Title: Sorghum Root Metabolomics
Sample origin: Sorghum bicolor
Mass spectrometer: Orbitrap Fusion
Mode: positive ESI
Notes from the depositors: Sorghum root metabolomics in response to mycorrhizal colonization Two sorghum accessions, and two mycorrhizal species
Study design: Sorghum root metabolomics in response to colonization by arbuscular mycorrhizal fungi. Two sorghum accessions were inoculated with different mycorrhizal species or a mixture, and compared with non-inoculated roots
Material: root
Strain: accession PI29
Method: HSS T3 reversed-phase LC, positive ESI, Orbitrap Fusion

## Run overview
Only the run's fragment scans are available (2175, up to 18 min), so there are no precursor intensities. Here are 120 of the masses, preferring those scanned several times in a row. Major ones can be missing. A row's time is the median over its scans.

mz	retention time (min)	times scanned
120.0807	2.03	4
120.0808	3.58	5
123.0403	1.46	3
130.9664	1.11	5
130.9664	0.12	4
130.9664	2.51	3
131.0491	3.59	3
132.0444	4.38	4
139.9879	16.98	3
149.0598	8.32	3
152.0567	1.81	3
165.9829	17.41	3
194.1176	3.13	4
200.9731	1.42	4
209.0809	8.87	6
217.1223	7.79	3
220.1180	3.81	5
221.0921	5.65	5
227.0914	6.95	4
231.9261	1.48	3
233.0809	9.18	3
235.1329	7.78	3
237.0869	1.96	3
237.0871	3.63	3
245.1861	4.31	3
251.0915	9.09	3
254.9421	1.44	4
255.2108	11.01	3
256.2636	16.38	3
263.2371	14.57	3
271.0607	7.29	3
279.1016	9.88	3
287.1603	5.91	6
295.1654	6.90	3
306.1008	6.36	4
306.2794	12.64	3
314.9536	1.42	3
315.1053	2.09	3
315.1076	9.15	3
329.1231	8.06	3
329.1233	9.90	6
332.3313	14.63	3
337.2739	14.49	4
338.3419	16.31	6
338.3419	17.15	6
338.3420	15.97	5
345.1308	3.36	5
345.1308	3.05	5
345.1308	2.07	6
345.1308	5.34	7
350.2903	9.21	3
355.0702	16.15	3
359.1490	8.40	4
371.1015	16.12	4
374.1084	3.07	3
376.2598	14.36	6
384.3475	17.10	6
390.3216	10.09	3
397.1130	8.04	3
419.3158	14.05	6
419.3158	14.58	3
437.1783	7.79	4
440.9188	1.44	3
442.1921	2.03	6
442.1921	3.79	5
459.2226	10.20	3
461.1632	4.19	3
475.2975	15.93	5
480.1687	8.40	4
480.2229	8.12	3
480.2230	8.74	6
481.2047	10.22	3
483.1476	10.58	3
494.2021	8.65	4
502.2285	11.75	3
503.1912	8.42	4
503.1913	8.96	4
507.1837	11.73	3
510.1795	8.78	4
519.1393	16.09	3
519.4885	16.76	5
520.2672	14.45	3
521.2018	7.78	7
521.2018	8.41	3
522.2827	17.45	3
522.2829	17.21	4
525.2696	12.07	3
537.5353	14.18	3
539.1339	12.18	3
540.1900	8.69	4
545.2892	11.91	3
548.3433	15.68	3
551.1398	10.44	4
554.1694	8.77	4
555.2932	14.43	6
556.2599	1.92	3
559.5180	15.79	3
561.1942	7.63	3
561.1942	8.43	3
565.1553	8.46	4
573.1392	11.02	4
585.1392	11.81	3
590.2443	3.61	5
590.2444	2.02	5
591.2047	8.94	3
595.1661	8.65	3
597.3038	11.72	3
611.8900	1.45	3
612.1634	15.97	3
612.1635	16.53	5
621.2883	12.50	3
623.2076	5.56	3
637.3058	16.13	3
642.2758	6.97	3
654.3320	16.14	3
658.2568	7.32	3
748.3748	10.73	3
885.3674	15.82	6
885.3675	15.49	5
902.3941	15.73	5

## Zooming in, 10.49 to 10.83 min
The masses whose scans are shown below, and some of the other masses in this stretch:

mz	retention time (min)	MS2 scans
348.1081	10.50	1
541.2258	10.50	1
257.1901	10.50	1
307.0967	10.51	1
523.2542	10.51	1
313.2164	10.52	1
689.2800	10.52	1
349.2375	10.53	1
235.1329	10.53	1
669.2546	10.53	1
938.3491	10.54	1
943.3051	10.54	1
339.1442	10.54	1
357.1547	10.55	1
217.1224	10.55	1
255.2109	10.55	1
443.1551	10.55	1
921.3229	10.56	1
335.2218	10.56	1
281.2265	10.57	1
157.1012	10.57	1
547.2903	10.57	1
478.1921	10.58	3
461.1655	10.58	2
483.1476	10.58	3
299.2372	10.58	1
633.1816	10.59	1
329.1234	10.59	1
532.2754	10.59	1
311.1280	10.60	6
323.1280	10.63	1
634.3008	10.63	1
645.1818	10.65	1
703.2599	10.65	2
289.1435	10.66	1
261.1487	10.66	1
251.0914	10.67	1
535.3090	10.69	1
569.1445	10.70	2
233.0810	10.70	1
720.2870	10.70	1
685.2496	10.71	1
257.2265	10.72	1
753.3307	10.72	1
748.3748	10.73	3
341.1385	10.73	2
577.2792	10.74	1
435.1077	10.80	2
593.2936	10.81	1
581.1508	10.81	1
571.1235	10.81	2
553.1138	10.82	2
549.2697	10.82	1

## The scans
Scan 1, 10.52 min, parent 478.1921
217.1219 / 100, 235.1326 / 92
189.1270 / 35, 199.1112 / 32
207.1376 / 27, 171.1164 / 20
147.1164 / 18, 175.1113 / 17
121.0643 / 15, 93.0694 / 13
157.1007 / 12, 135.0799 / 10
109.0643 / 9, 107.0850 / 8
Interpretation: Best ion formula, uncertain: C20H32NO12+. Confidence 0.73.
Assigned peaks: 235.1326 C14H19O3+ | 217.1219 C14H17O2+ | 207.1376 C13H19O2+ | 199.1112 C14H15O+ | 189.1270 C13H17O+ | 175.1113 C12H15O+ | 171.1164 C13H15+ | 157.1007 C12H13+ | 147.1164 C11H15+ | 135.0799 C9H11O+ | 121.0643 C8H9O+ | 109.0643 C7H9O+ | 107.0850 C8H11+ | 93.0694 C7H9+

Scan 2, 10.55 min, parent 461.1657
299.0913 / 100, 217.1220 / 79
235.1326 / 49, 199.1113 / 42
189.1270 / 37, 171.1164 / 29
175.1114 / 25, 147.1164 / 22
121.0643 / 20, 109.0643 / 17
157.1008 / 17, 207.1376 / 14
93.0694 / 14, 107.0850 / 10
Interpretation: Best ion formula, uncertain: C20H29O12+. Another ion of the same compound would help confirm this. Confidence 0.70.
Assigned peaks: 299.0913 C17H15O5+ | 235.1326 C14H19O3+ | 217.1220 C14H17O2+ | 207.1376 C13H19O2+ | 199.1113 C14H15O+ | 189.1270 C13H17O+ | 175.1114 C12H15O+ | 171.1164 C13H15+ | 157.1008 C12H13+ | 147.1164 C11H15+ | 121.0643 C8H9O+ | 109.0643 C7H9O+ | 107.0850 C8H11+ | 93.0694 C7H9+

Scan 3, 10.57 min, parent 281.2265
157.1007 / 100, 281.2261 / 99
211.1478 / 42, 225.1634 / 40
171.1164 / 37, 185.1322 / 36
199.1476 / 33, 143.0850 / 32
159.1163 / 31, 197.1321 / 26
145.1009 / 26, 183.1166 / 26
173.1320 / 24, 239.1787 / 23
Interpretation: Composition C21H29+; not identified further. Confidence 1.00.
Assigned peaks: 281.2261 C21H29+ (precursor) | 239.1787 C18H23+ loss of C3H6 | 225.1634 C17H21+ loss of C4H8 | 211.1478 C16H19+ loss of C5H10 | 199.1476 C15H19+ loss of C6H10 | 197.1321 C15H17+ loss of C6H12 | 185.1322 C14H17+ loss of C7H12 | 183.1166 C14H15+ loss of C7H14 | 173.1320 C13H17+ | 171.1164 C13H15+ | 159.1163 C12H15+ | 157.1007 C12H13+ | 145.1009 C11H13+ | 143.0850 C11H11+

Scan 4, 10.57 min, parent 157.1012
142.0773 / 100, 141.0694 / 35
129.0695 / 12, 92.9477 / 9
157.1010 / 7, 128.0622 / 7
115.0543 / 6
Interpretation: Composition C12H13+; not identified further. Confidence 1.00.
Assigned peaks: 157.1010 C12H13+ (precursor) | 142.0773 C11H10+• | 141.0694 C11H9+ loss of CH4 | 129.0695 C10H9+ loss of C2H4 | 115.0543 C9H7+ loss of C3H6

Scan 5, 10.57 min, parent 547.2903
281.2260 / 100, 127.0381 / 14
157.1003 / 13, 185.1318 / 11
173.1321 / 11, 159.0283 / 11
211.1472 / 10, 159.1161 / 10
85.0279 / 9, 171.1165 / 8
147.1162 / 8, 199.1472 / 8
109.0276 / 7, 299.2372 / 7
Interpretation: Best ion formula, uncertain: C30H43O9+. Confidence 0.78.
Assigned peaks: 281.2260 C21H29+ | 211.1472 C16H19+ | 199.1472 C15H19+ | 185.1318 C14H17+ | 173.1321 C13H17+ | 171.1165 C13H15+ | 159.1161 C12H15+ | 159.0283 C6H7O5+ | 157.1003 C12H13+ | 147.1162 C11H15+ | 127.0381 C6H7O3+ | 109.0276 C6H5O2+ | 85.0279 C4H5O2+

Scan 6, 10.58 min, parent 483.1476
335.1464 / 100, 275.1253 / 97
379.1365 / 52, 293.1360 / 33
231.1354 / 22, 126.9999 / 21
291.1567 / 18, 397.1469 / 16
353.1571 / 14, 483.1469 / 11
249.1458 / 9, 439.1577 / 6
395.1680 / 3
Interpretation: C20H28NaO12+; most likely C20H28O12 as [M+Na]+. No structure assigned. Confidence 0.98.
Assigned peaks: 483.1469 C20H28NaO12+ (precursor) | 397.1469 C19H25O9+ loss of CH3NaO3 | 379.1365 C19H23O8+ | 275.1253 C14H20NaO4+ | 249.1458 C13H22NaO3+ | 231.1354 C13H20NaO2+ | 126.9999 C3H4NaO4+

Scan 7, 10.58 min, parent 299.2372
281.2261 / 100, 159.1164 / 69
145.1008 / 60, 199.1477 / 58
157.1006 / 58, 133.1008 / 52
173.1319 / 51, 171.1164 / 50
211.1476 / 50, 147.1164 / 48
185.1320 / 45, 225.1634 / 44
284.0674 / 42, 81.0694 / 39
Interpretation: Composition C21H31O+; not identified further. Confidence 1.00. Class: Steroids and steroid derivatives.
Chance of each structure: 5beta-pregnan-3,20-dione, CC(=O)C1CCC2C3CCC4CC(=O)CCC4(C)C3CCC12C as [M+H-H2O]+: 0.46 | CC(=O)C1CCC2C3C=CC4=CCCCC4(C)C3CCC12C as [M+H]+: 0.11 | something else: 0.43
Assigned peaks: 281.2261 C21H29+ loss of H2O | 225.1634 C17H21+ loss of C4H10O | 211.1476 C16H19+ loss of C5H12O | 199.1477 C15H19+ | 185.1320 C14H17+ | 173.1319 C13H17+ | 171.1164 C13H15+ | 159.1164 C12H15+ | 157.1006 C12H13+ | 147.1164 C11H15+ | 145.1008 C11H13+ | 133.1008 C10H13+ | 81.0694 C6H9+

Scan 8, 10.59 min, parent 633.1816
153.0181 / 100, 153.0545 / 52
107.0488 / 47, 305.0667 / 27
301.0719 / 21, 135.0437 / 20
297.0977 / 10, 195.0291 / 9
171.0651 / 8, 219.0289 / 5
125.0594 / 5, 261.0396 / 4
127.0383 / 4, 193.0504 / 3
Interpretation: Composition C30H33O15+; not identified further. Confidence 0.96.
Assigned peaks: 219.0289 C11H7O5+ | 195.0291 C9H7O5+ | 171.0651 C8H11O4+ | 153.0545 C8H9O3+ | 153.0181 C7H5O4+ | 135.0437 C8H7O2+ | 125.0594 C7H9O2+ | 107.0488 C7H7O+

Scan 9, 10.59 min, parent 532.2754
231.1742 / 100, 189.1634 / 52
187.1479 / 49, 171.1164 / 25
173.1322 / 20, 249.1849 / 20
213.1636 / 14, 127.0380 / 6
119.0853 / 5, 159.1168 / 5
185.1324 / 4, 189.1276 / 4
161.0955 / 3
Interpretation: C25H42NO11+; most likely C25H38O11 as [M+NH4]+. No structure assigned. Confidence 0.78.
Assigned peaks: 249.1849 C16H25O2+ | 231.1742 C16H23O+ | 213.1636 C16H21+ | 189.1634 C14H21+ | 187.1479 C14H19+ | 173.1322 C13H17+ | 171.1164 C13H15+ | 159.1168 C12H15+ | 127.0380 C6H7O3+ | 119.0853 C9H11+

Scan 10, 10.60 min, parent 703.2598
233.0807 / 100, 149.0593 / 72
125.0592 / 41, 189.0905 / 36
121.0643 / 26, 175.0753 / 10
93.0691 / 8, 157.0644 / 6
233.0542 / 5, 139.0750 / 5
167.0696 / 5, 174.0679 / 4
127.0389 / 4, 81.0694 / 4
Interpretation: By mass alone: 125.0592 C7H9O2+, 121.0643 C8H9O+, 93.0691 C7H9+.

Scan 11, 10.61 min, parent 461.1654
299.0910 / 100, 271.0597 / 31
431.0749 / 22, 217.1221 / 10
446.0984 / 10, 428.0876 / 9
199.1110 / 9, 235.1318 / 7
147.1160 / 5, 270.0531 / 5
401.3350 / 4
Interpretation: Elutes with scan 6, and the two masses fit one molecule, C20H28O12, as [M+Na]+ there and [M+H]+ here. The ion is then C20H29O12+.
Assigned peaks: 299.0910 C17H15O5+ | 235.1318 C14H19O3+ | 217.1221 C14H17O2+ | 199.1110 C14H15O+ | 147.1160 C11H15+

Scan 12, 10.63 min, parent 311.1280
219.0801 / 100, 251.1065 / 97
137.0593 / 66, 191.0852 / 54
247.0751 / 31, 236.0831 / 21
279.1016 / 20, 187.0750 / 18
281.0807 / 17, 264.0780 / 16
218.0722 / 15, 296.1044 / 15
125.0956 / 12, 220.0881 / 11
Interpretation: Composition C19H19O4+; not identified further. Confidence 1.00.
Assigned peaks: 281.0807 C17H13O4+ loss of C2H6 | 264.0780 C17H12O3+• | 251.1065 C17H15O2+ loss of C2H4O2 | 247.0751 C17H11O2+ | 236.0831 C16H12O2+• | 220.0881 C16H12O+• | 219.0801 C16H11O+ loss of C3H8O3 | 218.0722 C16H10O+• | 191.0852 C15H11+ | 187.0750 C12H11O2+ | 137.0593 C8H9O2+ | 125.0956 C8H13O+

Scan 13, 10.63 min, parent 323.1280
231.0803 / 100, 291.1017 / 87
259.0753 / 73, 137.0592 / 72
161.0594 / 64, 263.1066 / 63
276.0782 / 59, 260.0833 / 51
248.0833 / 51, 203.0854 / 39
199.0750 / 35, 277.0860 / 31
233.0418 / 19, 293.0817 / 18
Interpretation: Composition C20H19O4+; not identified further. Confidence 1.00.
Assigned peaks: 263.1066 C18H15O2+ loss of C2H4O2 | 259.0753 C18H11O2+ | 231.0803 C17H11O+ loss of C3H8O3 | 203.0854 C16H11+ | 199.0750 C13H11O2+ | 161.0594 C10H9O2+ | 137.0592 C8H9O2+

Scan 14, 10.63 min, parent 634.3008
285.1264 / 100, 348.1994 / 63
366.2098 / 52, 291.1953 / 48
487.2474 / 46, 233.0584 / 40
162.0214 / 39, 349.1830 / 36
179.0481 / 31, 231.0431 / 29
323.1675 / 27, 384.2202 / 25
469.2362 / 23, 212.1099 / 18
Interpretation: Best ion formula, uncertain: C28H48N3O11S+. Confidence 0.73.
Assigned peaks: 487.2474 C26H37N3O4S+• | 348.1994 C16H30NO7+ | 291.1953 C18H27O3+ | 212.1099 C11H18NOS+ | 162.0214 C5H8NO3S+

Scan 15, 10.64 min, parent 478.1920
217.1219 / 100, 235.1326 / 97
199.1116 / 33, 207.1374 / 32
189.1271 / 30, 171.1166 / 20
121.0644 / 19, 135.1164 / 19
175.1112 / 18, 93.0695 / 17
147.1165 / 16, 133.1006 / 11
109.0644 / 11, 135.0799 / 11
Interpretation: Appears at about the same time as scan 6, and together they fit one molecule, C20H28O12, as [M+Na]+ there and [M+NH4]+ here. The ion is then C20H32NO12+.
Assigned peaks: 235.1326 C14H19O3+ | 217.1219 C14H17O2+ | 207.1374 C13H19O2+ | 199.1116 C14H15O+ | 189.1271 C13H17O+ | 175.1112 C12H15O+ | 171.1166 C13H15+ | 147.1165 C11H15+ | 135.1164 C10H15+ | 135.0799 C9H11O+ | 133.1006 C10H13+ | 121.0644 C8H9O+ | 109.0644 C7H9O+ | 93.0695 C7H9+

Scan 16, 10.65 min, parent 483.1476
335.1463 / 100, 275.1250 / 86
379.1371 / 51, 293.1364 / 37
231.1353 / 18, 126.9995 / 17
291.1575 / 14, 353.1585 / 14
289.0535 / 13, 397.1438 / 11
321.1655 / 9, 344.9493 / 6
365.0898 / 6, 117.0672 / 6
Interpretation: C20H28NaO12+; most likely C20H28O12 as [M+Na]+. No structure assigned. Confidence 0.97.
Assigned peaks: 379.1371 C19H23O8+ | 353.1585 C18H25O7+ | 335.1463 C16H24NaO6+ | 321.1655 C16H26NaO5+ | 293.1364 C16H21O5+ | 291.1575 C17H23O4+ | 289.0535 C11H13O9+ | 275.1250 C14H20NaO4+ | 231.1353 C13H20NaO2+ | 126.9995 C3H4NaO4+

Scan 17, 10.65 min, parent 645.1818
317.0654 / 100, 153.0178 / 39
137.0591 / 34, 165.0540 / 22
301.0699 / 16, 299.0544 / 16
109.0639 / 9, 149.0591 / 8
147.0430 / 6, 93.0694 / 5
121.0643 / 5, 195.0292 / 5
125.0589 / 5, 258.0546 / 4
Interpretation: Best ion formula, uncertain: C31H33O15+. Confidence 0.79.
Assigned peaks: 317.0654 C16H13O7+ | 301.0699 C16H13O6+ | 299.0544 C16H11O6+ | 165.0540 C9H9O3+ | 153.0178 C7H5O4+ | 149.0591 C9H9O2+ | 147.0430 C9H7O2+ | 137.0591 C8H9O2+ | 125.0589 C7H9O2+ | 121.0643 C8H9O+ | 109.0639 C7H9O+ | 93.0694 C7H9+

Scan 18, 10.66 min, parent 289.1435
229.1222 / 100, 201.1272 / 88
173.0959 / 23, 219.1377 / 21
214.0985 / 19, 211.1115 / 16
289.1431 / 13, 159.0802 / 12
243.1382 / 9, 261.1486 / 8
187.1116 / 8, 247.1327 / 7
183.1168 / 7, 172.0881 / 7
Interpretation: Composition C17H21O4+; not identified further. Confidence 1.00.
Assigned peaks: 289.1431 C17H21O4+ (precursor) | 261.1486 C16H21O3+ loss of CO | 247.1327 C15H19O3+ loss of C2H2O | 229.1222 C15H17O2+ loss of C2H4O2 | 219.1377 C14H19O2+ loss of C3H2O2 | 214.0985 C14H14O2+• | 211.1115 C15H15O+ loss of C2H6O3 | 201.1272 C14H17O+ loss of C3H4O3 | 187.1116 C13H15O+ | 183.1168 C14H15+ | 173.0959 C12H13O+ | 159.0802 C11H11O+

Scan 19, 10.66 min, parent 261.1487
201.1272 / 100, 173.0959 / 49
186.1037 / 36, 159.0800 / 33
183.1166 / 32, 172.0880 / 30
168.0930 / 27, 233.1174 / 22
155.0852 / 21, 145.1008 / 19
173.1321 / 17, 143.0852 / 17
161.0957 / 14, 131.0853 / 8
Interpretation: Composition C16H21O3+; not identified further. Confidence 1.00.
Assigned peaks: 201.1272 C14H17O+ loss of C2H4O2 | 186.1037 C13H14O+• | 183.1166 C14H15+ loss of C2H6O3 | 173.1321 C13H17+ loss of C3H4O3 | 173.0959 C12H13O+ loss of C4H8O2 | 172.0880 C12H12O+• | 168.0930 C13H12+• | 161.0957 C11H13O+ | 159.0800 C11H11O+ | 155.0852 C12H11+ | 145.1008 C11H13+ | 143.0852 C11H11+ | 131.0853 C10H11+

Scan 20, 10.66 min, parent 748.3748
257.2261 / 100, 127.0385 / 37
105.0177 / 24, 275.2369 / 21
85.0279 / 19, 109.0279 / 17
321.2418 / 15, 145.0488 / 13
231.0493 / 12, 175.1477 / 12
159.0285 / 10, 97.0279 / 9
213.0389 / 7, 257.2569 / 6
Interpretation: C35H58NO16+; most likely C35H54O16 as [M+NH4]+. No structure assigned. Confidence 0.97.
Assigned peaks: 321.2418 C20H33O3+ | 275.2369 C19H31O+ | 257.2261 C19H29+ | 231.0493 C9H11O7+ | 213.0389 C9H9O6+ | 175.1477 C13H19+ | 159.0285 C6H7O5+ | 145.0488 C6H9O4+ | 127.0385 C6H7O3+ | 109.0279 C6H5O2+ | 105.0177 C3H5O4+ | 97.0279 C5H5O2+ | 85.0279 C4H5O2+

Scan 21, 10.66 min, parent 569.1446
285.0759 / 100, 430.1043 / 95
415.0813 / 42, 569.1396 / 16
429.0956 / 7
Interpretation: Best ion formula, uncertain: C32H25O10+.

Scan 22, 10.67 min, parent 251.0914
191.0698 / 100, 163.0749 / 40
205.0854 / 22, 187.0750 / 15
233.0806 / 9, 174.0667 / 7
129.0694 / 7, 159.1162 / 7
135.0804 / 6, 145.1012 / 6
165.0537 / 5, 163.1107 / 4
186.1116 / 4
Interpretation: C13H15O5+; most likely C13H14O5 as [M+H]+. No structure assigned. Confidence 0.84.
Assigned peaks: 233.0806 C13H13O4+ loss of H2O | 205.0854 C12H13O3+ loss of CH2O2 | 191.0698 C11H11O3+ loss of C2H4O2 | 187.0750 C12H11O2+ loss of CH2O2 + H2O | 165.0537 C9H9O3+ loss of C4H6O2 | 163.1107 C11H15O+ loss of C2O4 | 163.0749 C10H11O2+ loss of C3H4O3 | 145.1012 C11H13+ | 135.0804 C9H11O+ | 129.0694 C10H9+

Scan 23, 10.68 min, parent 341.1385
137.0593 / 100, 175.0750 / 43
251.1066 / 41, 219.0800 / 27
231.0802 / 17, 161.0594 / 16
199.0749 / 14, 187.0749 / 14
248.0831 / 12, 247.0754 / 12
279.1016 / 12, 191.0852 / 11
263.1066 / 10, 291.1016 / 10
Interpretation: Composition C20H21O5+; not identified further. Confidence 1.00.
Chance of each structure for C20H22O6 [M+H-H2O]+: Dehydrodiconiferyl alcohol, COc1cc(C2Oc3c(OC)cc(C=CCO)cc3C2CO)ccc1O: 0.10 | COc1cc(C2Oc3cc(C=CCO)cc(OC)c3C2CO)ccc1O: 0.03 | something else: 0.87
Assigned peaks: 263.1066 C18H15O2+ loss of C2H6O3 | 251.1066 C17H15O2+ loss of C3H6O3 | 248.0831 C17H12O2+• | 247.0754 C17H11O2+ | 231.0802 C17H11O+ | 219.0800 C16H11O+ | 199.0749 C13H11O2+ | 191.0852 C15H11+ | 187.0749 C12H11O2+ | 175.0750 C11H11O2+ | 161.0594 C10H9O2+ | 137.0593 C8H9O2+

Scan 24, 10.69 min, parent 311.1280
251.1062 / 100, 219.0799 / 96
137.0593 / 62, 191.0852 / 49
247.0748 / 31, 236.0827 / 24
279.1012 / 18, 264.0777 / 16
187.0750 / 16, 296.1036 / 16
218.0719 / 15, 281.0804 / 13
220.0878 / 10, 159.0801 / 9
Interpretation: Composition C19H19O4+; not identified further. Confidence 1.00.
Assigned peaks: 296.1036 C18H16O4+• | 281.0804 C17H13O4+ loss of C2H6 | 279.1012 C18H15O3+ loss of CH4O | 264.0777 C17H12O3+• | 251.1062 C17H15O2+ loss of C2H4O2 | 247.0748 C17H11O2+ | 236.0827 C16H12O2+• | 219.0799 C16H11O+ loss of C3H8O3 | 218.0719 C16H10O+• | 191.0852 C15H11+ | 187.0750 C12H11O2+ | 159.0801 C11H11O+ | 137.0593 C8H9O2+

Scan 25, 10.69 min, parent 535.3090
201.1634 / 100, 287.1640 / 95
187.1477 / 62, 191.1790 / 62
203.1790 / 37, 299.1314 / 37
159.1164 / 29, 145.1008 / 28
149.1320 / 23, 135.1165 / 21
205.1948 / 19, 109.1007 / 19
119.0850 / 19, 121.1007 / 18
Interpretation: By mass alone: 159.1164 C12H15+, 149.1320 C11H17+, 145.1008 C11H13+, 135.1165 C10H15+, 121.1007 C9H13+, 119.0850 C9H11+, 109.1007 C8H13+.

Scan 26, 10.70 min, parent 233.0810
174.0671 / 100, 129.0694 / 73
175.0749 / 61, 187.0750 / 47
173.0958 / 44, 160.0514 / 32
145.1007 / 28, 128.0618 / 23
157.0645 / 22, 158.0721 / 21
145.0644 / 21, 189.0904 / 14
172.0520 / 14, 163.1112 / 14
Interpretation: Composition C13H13O4+; not identified further. Confidence 1.00.
Assigned peaks: 189.0904 C12H13O2+ loss of CO2 | 187.0750 C12H11O2+ loss of CH2O2 | 175.0749 C11H11O2+ loss of C2H2O2 | 174.0671 C11H10O2+• | 172.0520 C11H8O2+• | 160.0514 C10H8O2+• | 158.0721 C11H10O+• | 157.0645 C11H9O+ loss of C2H4O3 | 145.1007 C11H13+ loss of C2O4 | 145.0644 C10H9O+ loss of C3H4O3 | 129.0694 C10H9+ | 128.0618 C10H8+•

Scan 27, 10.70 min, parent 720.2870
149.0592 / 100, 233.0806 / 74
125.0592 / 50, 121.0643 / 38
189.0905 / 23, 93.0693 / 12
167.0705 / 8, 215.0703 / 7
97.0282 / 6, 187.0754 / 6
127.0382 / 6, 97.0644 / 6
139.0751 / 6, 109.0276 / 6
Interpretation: By mass alone: 139.0751 C8H11O2+, 127.0382 C6H7O3+, 125.0592 C7H9O2+, 121.0643 C8H9O+, 109.0276 C6H5O2+, 97.0644 C6H9O+, 97.0282 C5H5O2+, 93.0693 C7H9+.

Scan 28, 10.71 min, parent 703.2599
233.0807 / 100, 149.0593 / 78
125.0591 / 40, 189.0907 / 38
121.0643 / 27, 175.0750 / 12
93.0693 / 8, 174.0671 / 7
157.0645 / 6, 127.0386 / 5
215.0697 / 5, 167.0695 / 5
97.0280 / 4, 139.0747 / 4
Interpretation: Tentative formulas, best first: C35H43O15+ 0.83. If right, neutral C35H42O15, [M+H]+. Assuming C35H43O15+: assigned product ions: 233.0807 C13H13O4+, 215.0697 C13H11O3+, 189.0907 C12H13O2+, 175.0750 C11H11O2+, 167.0695 C9H11O3+, 157.0645 C11H9O+, 149.0593 C9H9O2+, 139.0747 C8H11O2+, 127.0386 C6H7O3+, 125.0591 C7H9O2+, 121.0643 C8H9O+, 97.0280 C5H5O2+, 93.0693 C7H9+.

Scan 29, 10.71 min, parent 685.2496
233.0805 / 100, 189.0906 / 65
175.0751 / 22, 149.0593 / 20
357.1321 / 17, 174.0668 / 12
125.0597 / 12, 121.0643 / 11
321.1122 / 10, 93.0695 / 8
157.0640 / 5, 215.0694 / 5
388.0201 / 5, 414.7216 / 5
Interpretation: By mass alone: 125.0597 C7H9O2+, 121.0643 C8H9O+, 93.0695 C7H9+.

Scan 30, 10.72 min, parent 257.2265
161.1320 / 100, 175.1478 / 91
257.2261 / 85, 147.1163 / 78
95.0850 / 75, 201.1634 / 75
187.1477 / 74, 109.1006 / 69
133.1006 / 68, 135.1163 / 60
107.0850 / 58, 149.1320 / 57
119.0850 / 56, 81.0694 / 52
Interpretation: Composition C19H29+; not identified further. Confidence 1.00.
Assigned peaks: 257.2261 C19H29+ (precursor) | 201.1634 C15H21+ loss of C4H8 | 187.1477 C14H19+ loss of C5H10 | 175.1478 C13H19+ loss of C6H10 | 161.1320 C12H17+ loss of C7H12 | 149.1320 C11H17+ | 147.1163 C11H15+ | 135.1163 C10H15+ | 133.1006 C10H13+ | 119.0850 C9H11+ | 109.1006 C8H13+ | 107.0850 C8H11+ | 95.0850 C7H11+ | 81.0694 C6H9+

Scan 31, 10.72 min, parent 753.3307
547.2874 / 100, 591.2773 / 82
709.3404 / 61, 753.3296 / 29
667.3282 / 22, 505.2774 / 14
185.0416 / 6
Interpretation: Appears at about the same time as scan 20, and together they fit one molecule, C35H54O16, as [M+NH4]+ there and [M+Na]+ here. That would make the ion C35H54NaO16+.
Assigned peaks: 753.3296 C35H54NaO16+ (precursor) | 667.3282 C32H52NaO13+ loss of C3H2O3 | 591.2773 C31H43O11+ | 505.2774 C28H41O8+ | 185.0416 C6H10NaO5+

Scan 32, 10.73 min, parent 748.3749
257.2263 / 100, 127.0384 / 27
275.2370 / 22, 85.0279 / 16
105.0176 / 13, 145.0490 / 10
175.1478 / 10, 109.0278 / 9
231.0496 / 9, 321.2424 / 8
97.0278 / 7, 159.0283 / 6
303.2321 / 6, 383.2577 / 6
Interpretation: C35H58NO16+; most likely C35H54O16 as [M+NH4]+. No structure assigned. Confidence 0.96.
Assigned peaks: 383.2577 C25H35O3+ | 257.2263 C19H29+ | 231.0496 C9H11O7+ | 175.1478 C13H19+ | 159.0283 C6H7O5+ | 145.0490 C6H9O4+ | 127.0384 C6H7O3+ | 109.0278 C6H5O2+ | 105.0176 C3H5O4+ | 97.0278 C5H5O2+ | 85.0279 C4H5O2+

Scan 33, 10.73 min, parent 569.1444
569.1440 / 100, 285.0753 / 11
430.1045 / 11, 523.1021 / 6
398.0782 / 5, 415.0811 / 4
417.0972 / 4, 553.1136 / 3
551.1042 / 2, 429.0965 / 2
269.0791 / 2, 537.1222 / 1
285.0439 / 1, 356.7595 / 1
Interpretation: Best ion formula, uncertain: C32H25O10+. Confidence 0.72.
Assigned peaks: 569.1440 C32H25O10+ (precursor) | 430.1045 C25H18O7+• | 429.0965 C25H17O7+ | 398.0782 C24H14O6+• | 285.0753 C16H13O5+ | 269.0791 C16H13O4+

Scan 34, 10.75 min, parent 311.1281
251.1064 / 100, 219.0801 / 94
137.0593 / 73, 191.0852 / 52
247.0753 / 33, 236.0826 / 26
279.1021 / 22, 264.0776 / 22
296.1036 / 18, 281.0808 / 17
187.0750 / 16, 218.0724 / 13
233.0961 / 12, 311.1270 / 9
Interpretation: Composition C19H19O4+; not identified further. Confidence 1.00.
Assigned peaks: 311.1270 C19H19O4+ (precursor) | 296.1036 C18H16O4+• | 281.0808 C17H13O4+ loss of C2H6 | 264.0776 C17H12O3+• | 251.1064 C17H15O2+ loss of C2H4O2 | 247.0753 C17H11O2+ | 236.0826 C16H12O2+• | 233.0961 C17H13O+ loss of C2H6O3 | 219.0801 C16H11O+ loss of C3H8O3 | 218.0724 C16H10O+• | 191.0852 C15H11+ | 187.0750 C12H11O2+ | 137.0593 C8H9O2+

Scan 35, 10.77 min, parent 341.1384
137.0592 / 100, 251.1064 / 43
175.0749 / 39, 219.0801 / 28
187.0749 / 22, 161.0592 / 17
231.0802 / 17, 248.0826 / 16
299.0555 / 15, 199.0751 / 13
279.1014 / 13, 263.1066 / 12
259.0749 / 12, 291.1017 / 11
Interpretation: Composition C20H21O5+; not identified further. Confidence 1.00.
Assigned peaks: 279.1014 C18H15O3+ loss of C2H6O2 | 263.1066 C18H15O2+ loss of C2H6O3 | 259.0749 C18H11O2+ | 251.1064 C17H15O2+ loss of C3H6O3 | 248.0826 C17H12O2+• | 231.0802 C17H11O+ | 219.0801 C16H11O+ | 199.0751 C13H11O2+ | 187.0749 C12H11O2+ | 175.0749 C11H11O2+ | 161.0592 C10H9O2+ | 137.0592 C8H9O2+

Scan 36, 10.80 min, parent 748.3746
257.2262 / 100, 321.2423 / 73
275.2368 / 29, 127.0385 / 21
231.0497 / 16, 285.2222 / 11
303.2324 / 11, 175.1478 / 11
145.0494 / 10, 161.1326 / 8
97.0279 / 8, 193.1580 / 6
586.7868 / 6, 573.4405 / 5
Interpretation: C35H58NO16+; most likely C35H54O16 as [M+NH4]+. No structure assigned. Confidence 0.94.
Assigned peaks: 321.2423 C20H33O3+ | 275.2368 C19H31O+ | 257.2262 C19H29+ | 231.0497 C9H11O7+ | 193.1580 C13H21O+ | 175.1478 C13H19+ | 161.1326 C12H17+ | 145.0494 C6H9O4+ | 127.0385 C6H7O3+ | 97.0279 C5H5O2+

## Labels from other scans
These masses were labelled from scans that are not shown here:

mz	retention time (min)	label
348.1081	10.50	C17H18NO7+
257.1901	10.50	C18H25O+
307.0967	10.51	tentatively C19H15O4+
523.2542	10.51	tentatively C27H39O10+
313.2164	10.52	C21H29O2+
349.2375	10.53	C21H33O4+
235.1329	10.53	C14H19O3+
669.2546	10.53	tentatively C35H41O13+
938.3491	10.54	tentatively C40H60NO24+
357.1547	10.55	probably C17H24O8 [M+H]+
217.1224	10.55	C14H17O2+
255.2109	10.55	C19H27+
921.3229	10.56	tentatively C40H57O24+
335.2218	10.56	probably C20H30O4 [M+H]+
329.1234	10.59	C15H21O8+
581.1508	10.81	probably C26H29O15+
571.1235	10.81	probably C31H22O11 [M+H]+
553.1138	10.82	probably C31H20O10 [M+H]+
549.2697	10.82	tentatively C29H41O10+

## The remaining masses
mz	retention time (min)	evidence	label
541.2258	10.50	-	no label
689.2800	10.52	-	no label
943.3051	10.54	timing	probably [2M+Na]+ of the molecule that gives 483.1476 (C20H28O12)
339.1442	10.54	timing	probably [M+H-H2O]+ of the molecule that gives 357.1547 (C17H24O8)
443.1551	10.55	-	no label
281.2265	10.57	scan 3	C21H29+
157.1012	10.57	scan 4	C12H13+
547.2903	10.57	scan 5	tentatively C30H43O9+
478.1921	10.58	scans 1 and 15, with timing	probably [M+NH4]+ of the molecule that gives 483.1476 (C20H28O12)
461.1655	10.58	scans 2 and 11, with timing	probably [M+H]+ of the molecule that gives 483.1476 (C20H28O12)
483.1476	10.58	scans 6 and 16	probably C20H28O12 [M+Na]+
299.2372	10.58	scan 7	C21H31O+
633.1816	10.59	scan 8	C30H33O15+
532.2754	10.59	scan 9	probably C25H38O11 [M+NH4]+
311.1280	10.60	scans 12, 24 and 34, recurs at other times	C19H19O4+ (perhaps background, or a peak's tail)
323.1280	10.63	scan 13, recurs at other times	C20H19O4+ (perhaps background, or a peak's tail)
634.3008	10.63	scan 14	tentatively C28H48N3O11S+
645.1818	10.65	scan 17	tentatively C31H33O15+
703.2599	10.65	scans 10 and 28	no label
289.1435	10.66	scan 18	C17H21O4+
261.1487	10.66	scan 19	C16H21O3+
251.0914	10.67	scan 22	probably C13H14O5 [M+H]+
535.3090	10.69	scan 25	no label
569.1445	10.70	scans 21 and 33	tentatively C32H25O10+
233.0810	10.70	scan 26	C13H13O4+
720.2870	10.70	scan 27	no label
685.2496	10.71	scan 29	no label
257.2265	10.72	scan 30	C19H29+
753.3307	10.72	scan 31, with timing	probably [M+Na]+ of the molecule that gives 748.3748 (C35H54O16)
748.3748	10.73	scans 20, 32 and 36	probably C35H54O16 [M+NH4]+
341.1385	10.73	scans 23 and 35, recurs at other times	C20H21O5+ (perhaps background, or a peak's tail)
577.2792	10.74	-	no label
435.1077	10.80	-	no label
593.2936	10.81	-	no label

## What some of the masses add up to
- At 10.55 min, 2 masses probably come from one molecule, C17H24O8: 357.1547 [M+H]+ and 339.1442 [M+H-H2O]+.
- At 10.58 min, 4 masses probably come from one molecule, C20H28O12: 483.1476 [M+Na]+, 461.1655 [M+H]+, 478.1921 [M+NH4]+ and 943.3051 [2M+Na]+.
- At 10.73 min, 2 masses probably come from one molecule, C35H54O16: 748.3748 [M+NH4]+ and 753.3307 [M+Na]+.